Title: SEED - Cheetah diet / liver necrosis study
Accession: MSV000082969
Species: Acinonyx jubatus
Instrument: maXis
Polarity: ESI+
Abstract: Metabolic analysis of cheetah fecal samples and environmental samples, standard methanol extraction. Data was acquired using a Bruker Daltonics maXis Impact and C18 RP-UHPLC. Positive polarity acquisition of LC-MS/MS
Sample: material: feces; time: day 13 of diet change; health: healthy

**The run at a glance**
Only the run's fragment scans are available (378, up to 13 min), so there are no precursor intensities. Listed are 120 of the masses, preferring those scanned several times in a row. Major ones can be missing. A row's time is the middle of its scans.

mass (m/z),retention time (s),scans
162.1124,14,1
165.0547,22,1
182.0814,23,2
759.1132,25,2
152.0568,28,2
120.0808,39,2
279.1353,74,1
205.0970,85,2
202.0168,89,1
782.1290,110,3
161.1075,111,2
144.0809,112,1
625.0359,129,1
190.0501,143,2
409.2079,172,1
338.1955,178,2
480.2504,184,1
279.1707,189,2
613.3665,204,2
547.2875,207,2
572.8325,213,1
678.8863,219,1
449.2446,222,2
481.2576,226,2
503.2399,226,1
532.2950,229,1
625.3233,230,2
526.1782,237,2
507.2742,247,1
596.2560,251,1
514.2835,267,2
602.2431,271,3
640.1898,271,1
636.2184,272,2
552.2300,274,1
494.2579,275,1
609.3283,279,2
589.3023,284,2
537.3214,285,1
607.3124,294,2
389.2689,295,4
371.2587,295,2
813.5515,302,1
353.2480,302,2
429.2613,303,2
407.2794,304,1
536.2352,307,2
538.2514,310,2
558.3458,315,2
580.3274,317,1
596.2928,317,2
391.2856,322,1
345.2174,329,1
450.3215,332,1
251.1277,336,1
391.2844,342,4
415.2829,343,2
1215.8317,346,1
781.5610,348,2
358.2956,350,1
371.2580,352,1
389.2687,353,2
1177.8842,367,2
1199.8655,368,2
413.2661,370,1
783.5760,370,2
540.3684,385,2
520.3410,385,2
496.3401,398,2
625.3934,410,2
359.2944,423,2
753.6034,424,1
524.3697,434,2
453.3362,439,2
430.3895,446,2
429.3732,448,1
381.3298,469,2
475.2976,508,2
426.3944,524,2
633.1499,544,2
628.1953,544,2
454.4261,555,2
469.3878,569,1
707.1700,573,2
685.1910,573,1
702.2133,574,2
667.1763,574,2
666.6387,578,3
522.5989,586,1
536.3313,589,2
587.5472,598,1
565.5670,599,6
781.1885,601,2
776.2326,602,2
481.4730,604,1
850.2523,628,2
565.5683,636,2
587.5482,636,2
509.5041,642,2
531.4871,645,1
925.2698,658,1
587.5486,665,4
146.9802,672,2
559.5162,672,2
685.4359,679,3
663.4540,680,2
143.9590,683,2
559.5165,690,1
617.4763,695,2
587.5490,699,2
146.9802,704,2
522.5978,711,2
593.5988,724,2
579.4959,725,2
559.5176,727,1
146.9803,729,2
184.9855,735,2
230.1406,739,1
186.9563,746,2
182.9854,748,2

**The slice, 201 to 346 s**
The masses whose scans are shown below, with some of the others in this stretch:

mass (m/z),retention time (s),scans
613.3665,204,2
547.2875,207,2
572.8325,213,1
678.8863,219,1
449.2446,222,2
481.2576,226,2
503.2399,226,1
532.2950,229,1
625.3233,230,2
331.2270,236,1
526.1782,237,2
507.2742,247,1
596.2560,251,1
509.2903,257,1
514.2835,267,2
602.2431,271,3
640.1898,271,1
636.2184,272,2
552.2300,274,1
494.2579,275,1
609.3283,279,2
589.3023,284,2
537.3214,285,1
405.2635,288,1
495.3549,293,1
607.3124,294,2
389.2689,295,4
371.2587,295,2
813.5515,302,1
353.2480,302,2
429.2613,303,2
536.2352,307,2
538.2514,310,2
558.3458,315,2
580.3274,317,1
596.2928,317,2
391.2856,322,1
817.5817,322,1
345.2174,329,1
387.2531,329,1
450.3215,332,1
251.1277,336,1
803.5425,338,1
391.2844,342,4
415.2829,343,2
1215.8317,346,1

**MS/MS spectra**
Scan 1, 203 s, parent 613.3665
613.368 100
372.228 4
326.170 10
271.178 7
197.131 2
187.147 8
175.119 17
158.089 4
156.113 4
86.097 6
Ion C27H49N8O8+, likely [M+H]+ of C27H48N8O8; structure open. Class: Polypeptides.
Assigned peaks:
  86.097 C5H12N+
  156.113 C7H14N3O+
  175.119 C6H15N4O2+
  372.228 C21H30N3O3+
  613.368 C27H49N8O8+ precursor

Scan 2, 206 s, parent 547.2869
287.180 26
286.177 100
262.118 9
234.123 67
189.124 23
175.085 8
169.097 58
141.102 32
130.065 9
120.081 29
Ion C26H39N6O7+, likely [M+H]+ of C26H38N6O7; structure open. Class: Polypeptides.
Assigned peaks:
  120.081 C8H10N+
  130.065 C9H8N+
  141.102 C7H13N2O+
  169.097 C8H13N2O2+
  189.124 C8H17N2O3+
  286.177 C13H24N3O4+
Candidates for C26H38N6O7 [M+H]+, with the chance of each:
  CC(NC(=O)C1CCCN1C(=O)C(Cc1ccccc1)NC(=O)C(N)CC(N)=O)C(=O)NC(C(=O)O)C(C)C (in silico) (23%)
  none of these (77%)

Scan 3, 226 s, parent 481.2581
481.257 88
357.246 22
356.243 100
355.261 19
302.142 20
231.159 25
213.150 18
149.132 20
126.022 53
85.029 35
Ion C21H41N2O8S+, likely [M+H]+ of C21H40N2O8S; structure open. Class: Fatty Acyls.
Assigned peaks:
  85.029 C4H5O2+
  126.022 C2H8NO3S+
  149.132 C11H17+
  231.159 C12H23O4+
  302.142 C14H24NO4S+ (loss of C7H17NO4)
  356.243 C19H34NO5+ (loss of C2H7NO3S)
  481.257 C21H41N2O8S+ precursor
Candidates for C21H40N2O8S [M+H]+, with the chance of each:
  C[N+](C)(C)CC(CC(=O)[O-])OC(=O)CCCCCCCCCCC(=O)NCCS(=O)(=O)O (in silico) (22%)
  none of these (78%)

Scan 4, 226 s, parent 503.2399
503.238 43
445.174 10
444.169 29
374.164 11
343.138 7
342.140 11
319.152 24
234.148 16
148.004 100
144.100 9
Appears at about the same time as scan 3, and the two masses fit one molecule, C21H40N2O8S, as [M+H]+ there and [M+Na]+ here. That would make the ion C21H40N2NaO8S+.
Assigned peaks:
  234.148 C14H20NO2+
  343.138 C14H24NaO8+ (loss of C7H16N2S)
  374.164 C17H28NO6S+
  503.238 C21H40N2NaO8S+ precursor
Candidates for C21H40N2O8S [M+Na]+, with the chance of each:
  C[N+](C)(C)CC(CC(=O)[O-])OC(=O)CCCCCCCCCCC(=O)NCCS(=O)(=O)O (in silico) (22%)
  none of these (78%)

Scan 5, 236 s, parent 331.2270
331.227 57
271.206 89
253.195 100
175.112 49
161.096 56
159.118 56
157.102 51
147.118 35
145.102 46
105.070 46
Composition C21H31O3+; not identified further.
Assigned peaks:
  105.070 C8H9+
  145.102 C11H13+ (loss of C10H18O3)
  159.118 C12H15+ (loss of C9H16O3)
  161.096 C11H13O+ (loss of C10H18O2)
  175.112 C12H15O+ (loss of C9H16O2)
  253.195 C19H25+ (loss of C2H6O3)
  271.206 C19H27O+ (loss of C2H4O2)
  331.227 C21H31O3+ precursor

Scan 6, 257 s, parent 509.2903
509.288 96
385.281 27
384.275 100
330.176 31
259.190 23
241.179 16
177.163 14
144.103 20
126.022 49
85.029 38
Ion C23H45N2O8S+, likely [M+H]+ of C23H44N2O8S; structure open.
Assigned peaks:
  85.029 C4H5O2+
  126.022 C2H8NO3S+
  144.103 C7H14NO2+
  241.179 C14H25O3+
  259.190 C14H27O4+
  384.275 C21H38NO5+ (loss of C2H7NO3S)
  509.288 C23H45N2O8S+ precursor
Candidates for C23H44N2O8S [M+H]+, with the chance of each:
  C[N+](C)(C)CC(CC(=O)[O-])OC(=O)CCCCCCCCCCCCC(=O)NCCS(=O)(=O)O (in silico) (22%)
  none of these (78%)

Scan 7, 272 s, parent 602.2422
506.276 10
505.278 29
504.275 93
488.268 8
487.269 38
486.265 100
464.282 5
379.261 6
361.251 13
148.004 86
Level 2: C26H45NO9S2 | [M+Na]+ | CC(CCC(=O)NCCS(=O)(=O)O)C1CCC2C3CCC4CC(OS(=O)(=O)O)CCC4(C)C3CC(O)C12C The isomer CC(CCC(=O)NCCS(=O)(=O)O)C1CCC2C3C(O)CC4CC(OS(=O)(=O)O)CCC4(C)C3CCC12C fits about as well.
Assigned peaks:
  486.265 C25H42O7S+•
  504.275 C26H43NNaO5S+ (loss of H2O4S)

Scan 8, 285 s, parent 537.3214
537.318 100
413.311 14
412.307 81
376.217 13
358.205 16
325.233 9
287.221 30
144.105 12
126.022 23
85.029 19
Ion C25H49N2O8S+, likely [M+H]+ of C25H48N2O8S; structure open. Class: Fatty Acyls.
Assigned peaks:
  85.029 C4H5O2+
  126.022 C2H8NO3S+
  287.221 C16H31O4+
  325.233 C14H33N2O6+
  358.205 C18H32NO4S+ (loss of C7H17NO4)
  412.307 C23H42NO5+ (loss of C2H7NO3S)
  537.318 C25H49N2O8S+ precursor
Candidates for C25H48N2O8S [M+H]+, with the chance of each:
  C[N+](C)(C)CC(CC(=O)[O-])OC(=O)CCCCCCCCCCCCCCC(=O)NCCS(=O)(=O)O (in silico) (22%)
  none of these (78%)

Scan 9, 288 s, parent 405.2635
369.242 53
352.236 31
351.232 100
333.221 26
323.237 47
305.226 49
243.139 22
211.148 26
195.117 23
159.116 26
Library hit: 3a-7,12-diketo-cholanic-acid; C24H36O5; [M+H]+; CC(CCC(=O)O)C1CCC2C3C(=O)CC4CC(O)CCC4(C)C3CC(=O)C12C. No standard was run, so an isomer is possible.
Assigned peaks:
  159.116 C12H15+
  195.117 C15H15+
  211.148 C16H19+ (loss of C8H18O5)
  243.139 C16H19O2+ (loss of C8H18O3)
  305.226 C23H29+
  323.237 C23H31O+
  333.221 C24H29O+
  351.232 C24H31O2+ (loss of 3 H2O)
  369.242 C24H33O3+ (loss of 2 H2O)

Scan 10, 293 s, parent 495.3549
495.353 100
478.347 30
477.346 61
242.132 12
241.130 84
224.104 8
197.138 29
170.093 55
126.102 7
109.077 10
Ion C26H47N4O5+, likely [M+H]+ of C26H46N4O5; structure open.
Assigned peaks:
  109.077 C6H9N2+
  126.102 C6H12N3+
  170.093 C7H12N3O2+
  241.130 C10H17N4O3+
  477.346 C26H45N4O4+ (loss of H2O)
  495.353 C26H47N4O5+ precursor
Candidates for C26H46N4O5 [M+H]+, with the chance of each:
  CCCCCCCCCCCCCC(O)CC(=O)NCCC(=O)NC(Cc1cncn1C)C(=O)O (in silico) (6%)
  Cn1cncc1CC(NC(=O)CCNC(=O)CCCCCCCCCCCCCCCO)C(=O)O (in silico) (4%)
  none of these (90%)

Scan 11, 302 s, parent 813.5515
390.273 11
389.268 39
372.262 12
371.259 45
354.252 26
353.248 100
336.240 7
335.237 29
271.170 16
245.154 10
Composition C48H77O10+; not identified further. Class: Steroids and steroid derivatives.
Assigned peaks:
  245.154 C16H21O2+
  271.170 C18H23O2+
  335.237 C24H31O+
  353.248 C24H33O2+
  371.259 C24H35O3+
  389.268 C24H37O4+

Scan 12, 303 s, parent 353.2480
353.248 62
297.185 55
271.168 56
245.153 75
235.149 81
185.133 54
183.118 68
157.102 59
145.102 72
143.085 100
Composition C24H33O2+; not identified further. May be an in-source fragment.
Assigned peaks:
  143.085 C11H11+
  145.102 C11H13+
  183.118 C14H15+ (loss of C10H18O2)
  185.133 C14H17+ (loss of C10H16O2)
  235.149 C18H19+ (loss of C6H14O2)
  245.153 C16H21O2+ (loss of C8H12)
  271.168 C18H23O2+ (loss of C6H10)
  297.185 C20H25O2+ (loss of C4H8)
  353.248 C24H33O2+ precursor

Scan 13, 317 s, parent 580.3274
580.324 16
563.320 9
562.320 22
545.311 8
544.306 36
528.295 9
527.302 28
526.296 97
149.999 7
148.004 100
Level 3: related to the [M+Na]+ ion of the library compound, CC(CCC(O)C(C)C(=O)NCCS(=O)(=O)O)C1CCC2C3C(O)CC4CC(O)CCC4(C)C3CC(O)C12C, with -O (-15.9949 Da). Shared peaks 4, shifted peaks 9. That gives C29H51NO7S ([M+Na]+). Likely change: one oxygen fewer (a deoxy form). The link is tentative.
Assigned peaks:
  149.999 C5H5NNaOS+
  528.295 C25H47NNaO7S+ (loss of C4H4)
  562.320 C29H49NNaO6S+ (loss of H2O)
  580.324 C29H51NNaO7S+ precursor

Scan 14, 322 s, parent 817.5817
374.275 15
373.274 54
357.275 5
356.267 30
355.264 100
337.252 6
Composition C48H81O10+; not identified further. Class: Steroids and steroid derivatives.
Assigned peaks:
  337.252 C24H33O+
  355.264 C24H35O2+
  373.274 C24H37O3+

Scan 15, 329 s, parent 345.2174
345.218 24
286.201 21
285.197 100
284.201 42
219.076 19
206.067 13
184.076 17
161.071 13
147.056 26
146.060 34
Ion C20H29N2O3+, likely [M+H]+ of C20H28N2O3; structure open.
Assigned peaks:
  146.060 C9H8NO+ (loss of C11H21NO2)
  147.056 C8H7N2O+ (loss of C12H22O2)
  161.071 C9H9N2O+ (loss of C11H20O2)
  184.076 C12H10NO+ (loss of C8H19NO2)
  219.076 C11H11N2O3+ (loss of C9H18)
  284.201 C19H26NO+ (loss of CH3NO2)
  285.197 C18H25N2O+ (loss of C2H4O2)
  345.218 C20H29N2O3+ precursor

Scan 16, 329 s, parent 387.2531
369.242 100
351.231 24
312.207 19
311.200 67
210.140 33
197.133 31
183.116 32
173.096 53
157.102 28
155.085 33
Composition C24H35O4+; not identified further. Class: Steroids and steroid derivatives.
Assigned peaks:
  155.085 C12H11+
  157.102 C12H13+
  173.096 C12H13O+
  183.116 C14H15+
  197.133 C15H17+ (loss of C9H18O4)
  210.140 C16H18+•
  311.200 C21H27O2+ (loss of C3H8O2)
  351.231 C24H31O2+ (loss of 2 H2O)
  369.242 C24H33O3+ (loss of H2O)
Candidates, with the chance of each:
  12alpha-hydroxy-3-oxochola-4,6-dien-24-oate, CC(CCC(=O)O)C1CCC2C3C=CC4=CC(=O)CCC4(C)C3CC(O)C12C as [M+H]+ (30%)
  7alpha,12alpha-dihydroxy-3-oxochol-4-en-24-oate, CC(CCC(=O)O)C1CCC2C3C(O)CC4=CC(=O)CCC4(C)C3CC(O)C12C as [M+H-H2O]+ (5%)
  none of these (65%)

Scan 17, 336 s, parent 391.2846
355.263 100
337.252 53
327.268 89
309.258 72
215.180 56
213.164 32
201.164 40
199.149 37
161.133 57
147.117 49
[M+H]+ of 12-Ketolithocholic acid (C24H38O4); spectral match. C(CC(=O)O)C(C)C1CCC2C3CCC4CC(O)CCC4(C)C3CC(=O)C12C Isomers are not excluded. (Lipids and lipid-like molecules / Steroids and steroid derivatives).
Assigned peaks:
  147.117 C11H15+
  161.133 C12H17+
  199.149 C15H19+ (loss of C9H20O4)
  201.164 C15H21+ (loss of C9H18O4)
  213.164 C16H21+ (loss of C8H18O4)
  215.180 C16H23+ (loss of C8H16O4)
  309.258 C23H33+
  327.268 C23H35O+ (loss of CH2O2 + H2O)
  337.252 C24H33O+ (loss of 3 H2O)
  355.263 C24H35O2+ (loss of 2 H2O)

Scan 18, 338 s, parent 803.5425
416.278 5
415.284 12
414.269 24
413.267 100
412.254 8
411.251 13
Elutes with scan 17, and together they fit one molecule, C24H38O4, as [M+H]+ there and [2M+Na]+ here. So this ion is probably C48H76NaO8+.
Assigned peaks:
  415.284 C26H39O4+

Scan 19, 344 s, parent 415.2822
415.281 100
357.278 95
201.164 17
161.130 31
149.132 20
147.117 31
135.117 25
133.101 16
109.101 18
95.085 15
Composition C24H40NaO4+; not identified further. Class: Steroids and steroid derivatives.
Assigned peaks:
  95.085 C7H11+
  109.101 C8H13+
  133.101 C10H13+
  135.117 C10H15+
  147.117 C11H15+
  149.132 C11H17+
  201.164 C15H21+
  357.278 C24H37O2+
  415.281 C24H40NaO4+ precursor

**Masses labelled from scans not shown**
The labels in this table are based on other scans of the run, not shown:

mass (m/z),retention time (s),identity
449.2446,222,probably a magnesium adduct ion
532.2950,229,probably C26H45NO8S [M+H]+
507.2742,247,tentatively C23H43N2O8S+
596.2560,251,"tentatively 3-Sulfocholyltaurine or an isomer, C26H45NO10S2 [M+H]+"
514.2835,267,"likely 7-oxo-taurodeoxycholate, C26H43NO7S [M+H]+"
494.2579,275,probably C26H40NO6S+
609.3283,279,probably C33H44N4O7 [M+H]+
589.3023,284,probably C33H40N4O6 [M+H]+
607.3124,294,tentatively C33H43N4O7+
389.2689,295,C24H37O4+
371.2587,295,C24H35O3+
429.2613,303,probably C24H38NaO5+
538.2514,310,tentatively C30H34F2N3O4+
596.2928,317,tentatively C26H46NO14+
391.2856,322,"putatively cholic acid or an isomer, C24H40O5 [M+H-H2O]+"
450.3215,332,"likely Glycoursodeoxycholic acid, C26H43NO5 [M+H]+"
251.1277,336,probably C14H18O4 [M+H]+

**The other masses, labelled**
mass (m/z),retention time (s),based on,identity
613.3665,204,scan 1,probably C27H48N8O8 [M+H]+
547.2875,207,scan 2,probably C26H38N6O7 [M+H]+
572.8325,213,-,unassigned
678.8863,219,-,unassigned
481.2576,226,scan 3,probably C21H40N2O8S [M+H]+
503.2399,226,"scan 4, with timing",probably [M+Na]+ of the molecule that gives 481.2576 (C21H40N2O8S)
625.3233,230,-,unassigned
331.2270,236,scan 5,C21H31O3+
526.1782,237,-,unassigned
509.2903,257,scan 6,probably C23H44N2O8S [M+H]+
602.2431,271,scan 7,"putatively CC(CCC(=O)NCCS(=O)(=O)O)C1CCC2C3CCC4CC(OS(=O)(=O)O)CCC4(C)C3CC(O)C12C or an isomer, C26H45NO9S2 [M+Na]+"
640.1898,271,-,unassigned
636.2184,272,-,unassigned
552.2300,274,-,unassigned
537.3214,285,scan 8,probably C25H48N2O8S [M+H]+
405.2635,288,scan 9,"putatively 3a-7,12-diketo-cholanic-acid, C24H36O5 [M+H]+"
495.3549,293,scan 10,probably C26H46N4O5 [M+H]+
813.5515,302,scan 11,C48H77O10+
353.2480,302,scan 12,C24H33O2+
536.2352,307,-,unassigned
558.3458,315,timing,probably [M+H]+ of the molecule that gives 580.3274 (C29H51NO7S)
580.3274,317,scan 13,probably C29H51NO7S [M+Na]+
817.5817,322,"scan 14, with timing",probably [2M+H]+ of the molecule that gives 391.2856 (putatively cholic acid or an isomer)
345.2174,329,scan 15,probably C20H28N2O3 [M+H]+
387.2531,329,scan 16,C24H35O4+
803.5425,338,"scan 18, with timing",probably [2M+Na]+ of the molecule that gives 391.2844 (putatively 12-Ketolithocholic acid)
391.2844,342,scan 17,"putatively 12-Ketolithocholic acid, C24H38O4 [M+H]+"
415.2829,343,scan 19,C24H40NaO4+
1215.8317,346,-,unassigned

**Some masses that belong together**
- At 226 s, 2 masses probably come from one molecule, C21H40N2O8S: 481.2576 [M+H]+ and 503.2399 [M+Na]+.
- At 317 s, 2 masses probably come from one molecule, C29H51NO7S: 580.3274 [M+Na]+ and 558.3458 [M+H]+.
- At 322 s, 2 masses probably come from one molecule, putatively cholic acid or an isomer (C24H40O5): 391.2856 [M+H-H2O]+ and 817.5817 [2M+H]+.
- At 342 s, 2 masses probably come from one molecule, putatively 12-Ketolithocholic acid (C24H38O4): 391.2844 [M+H]+ and 803.5425 [2M+Na]+.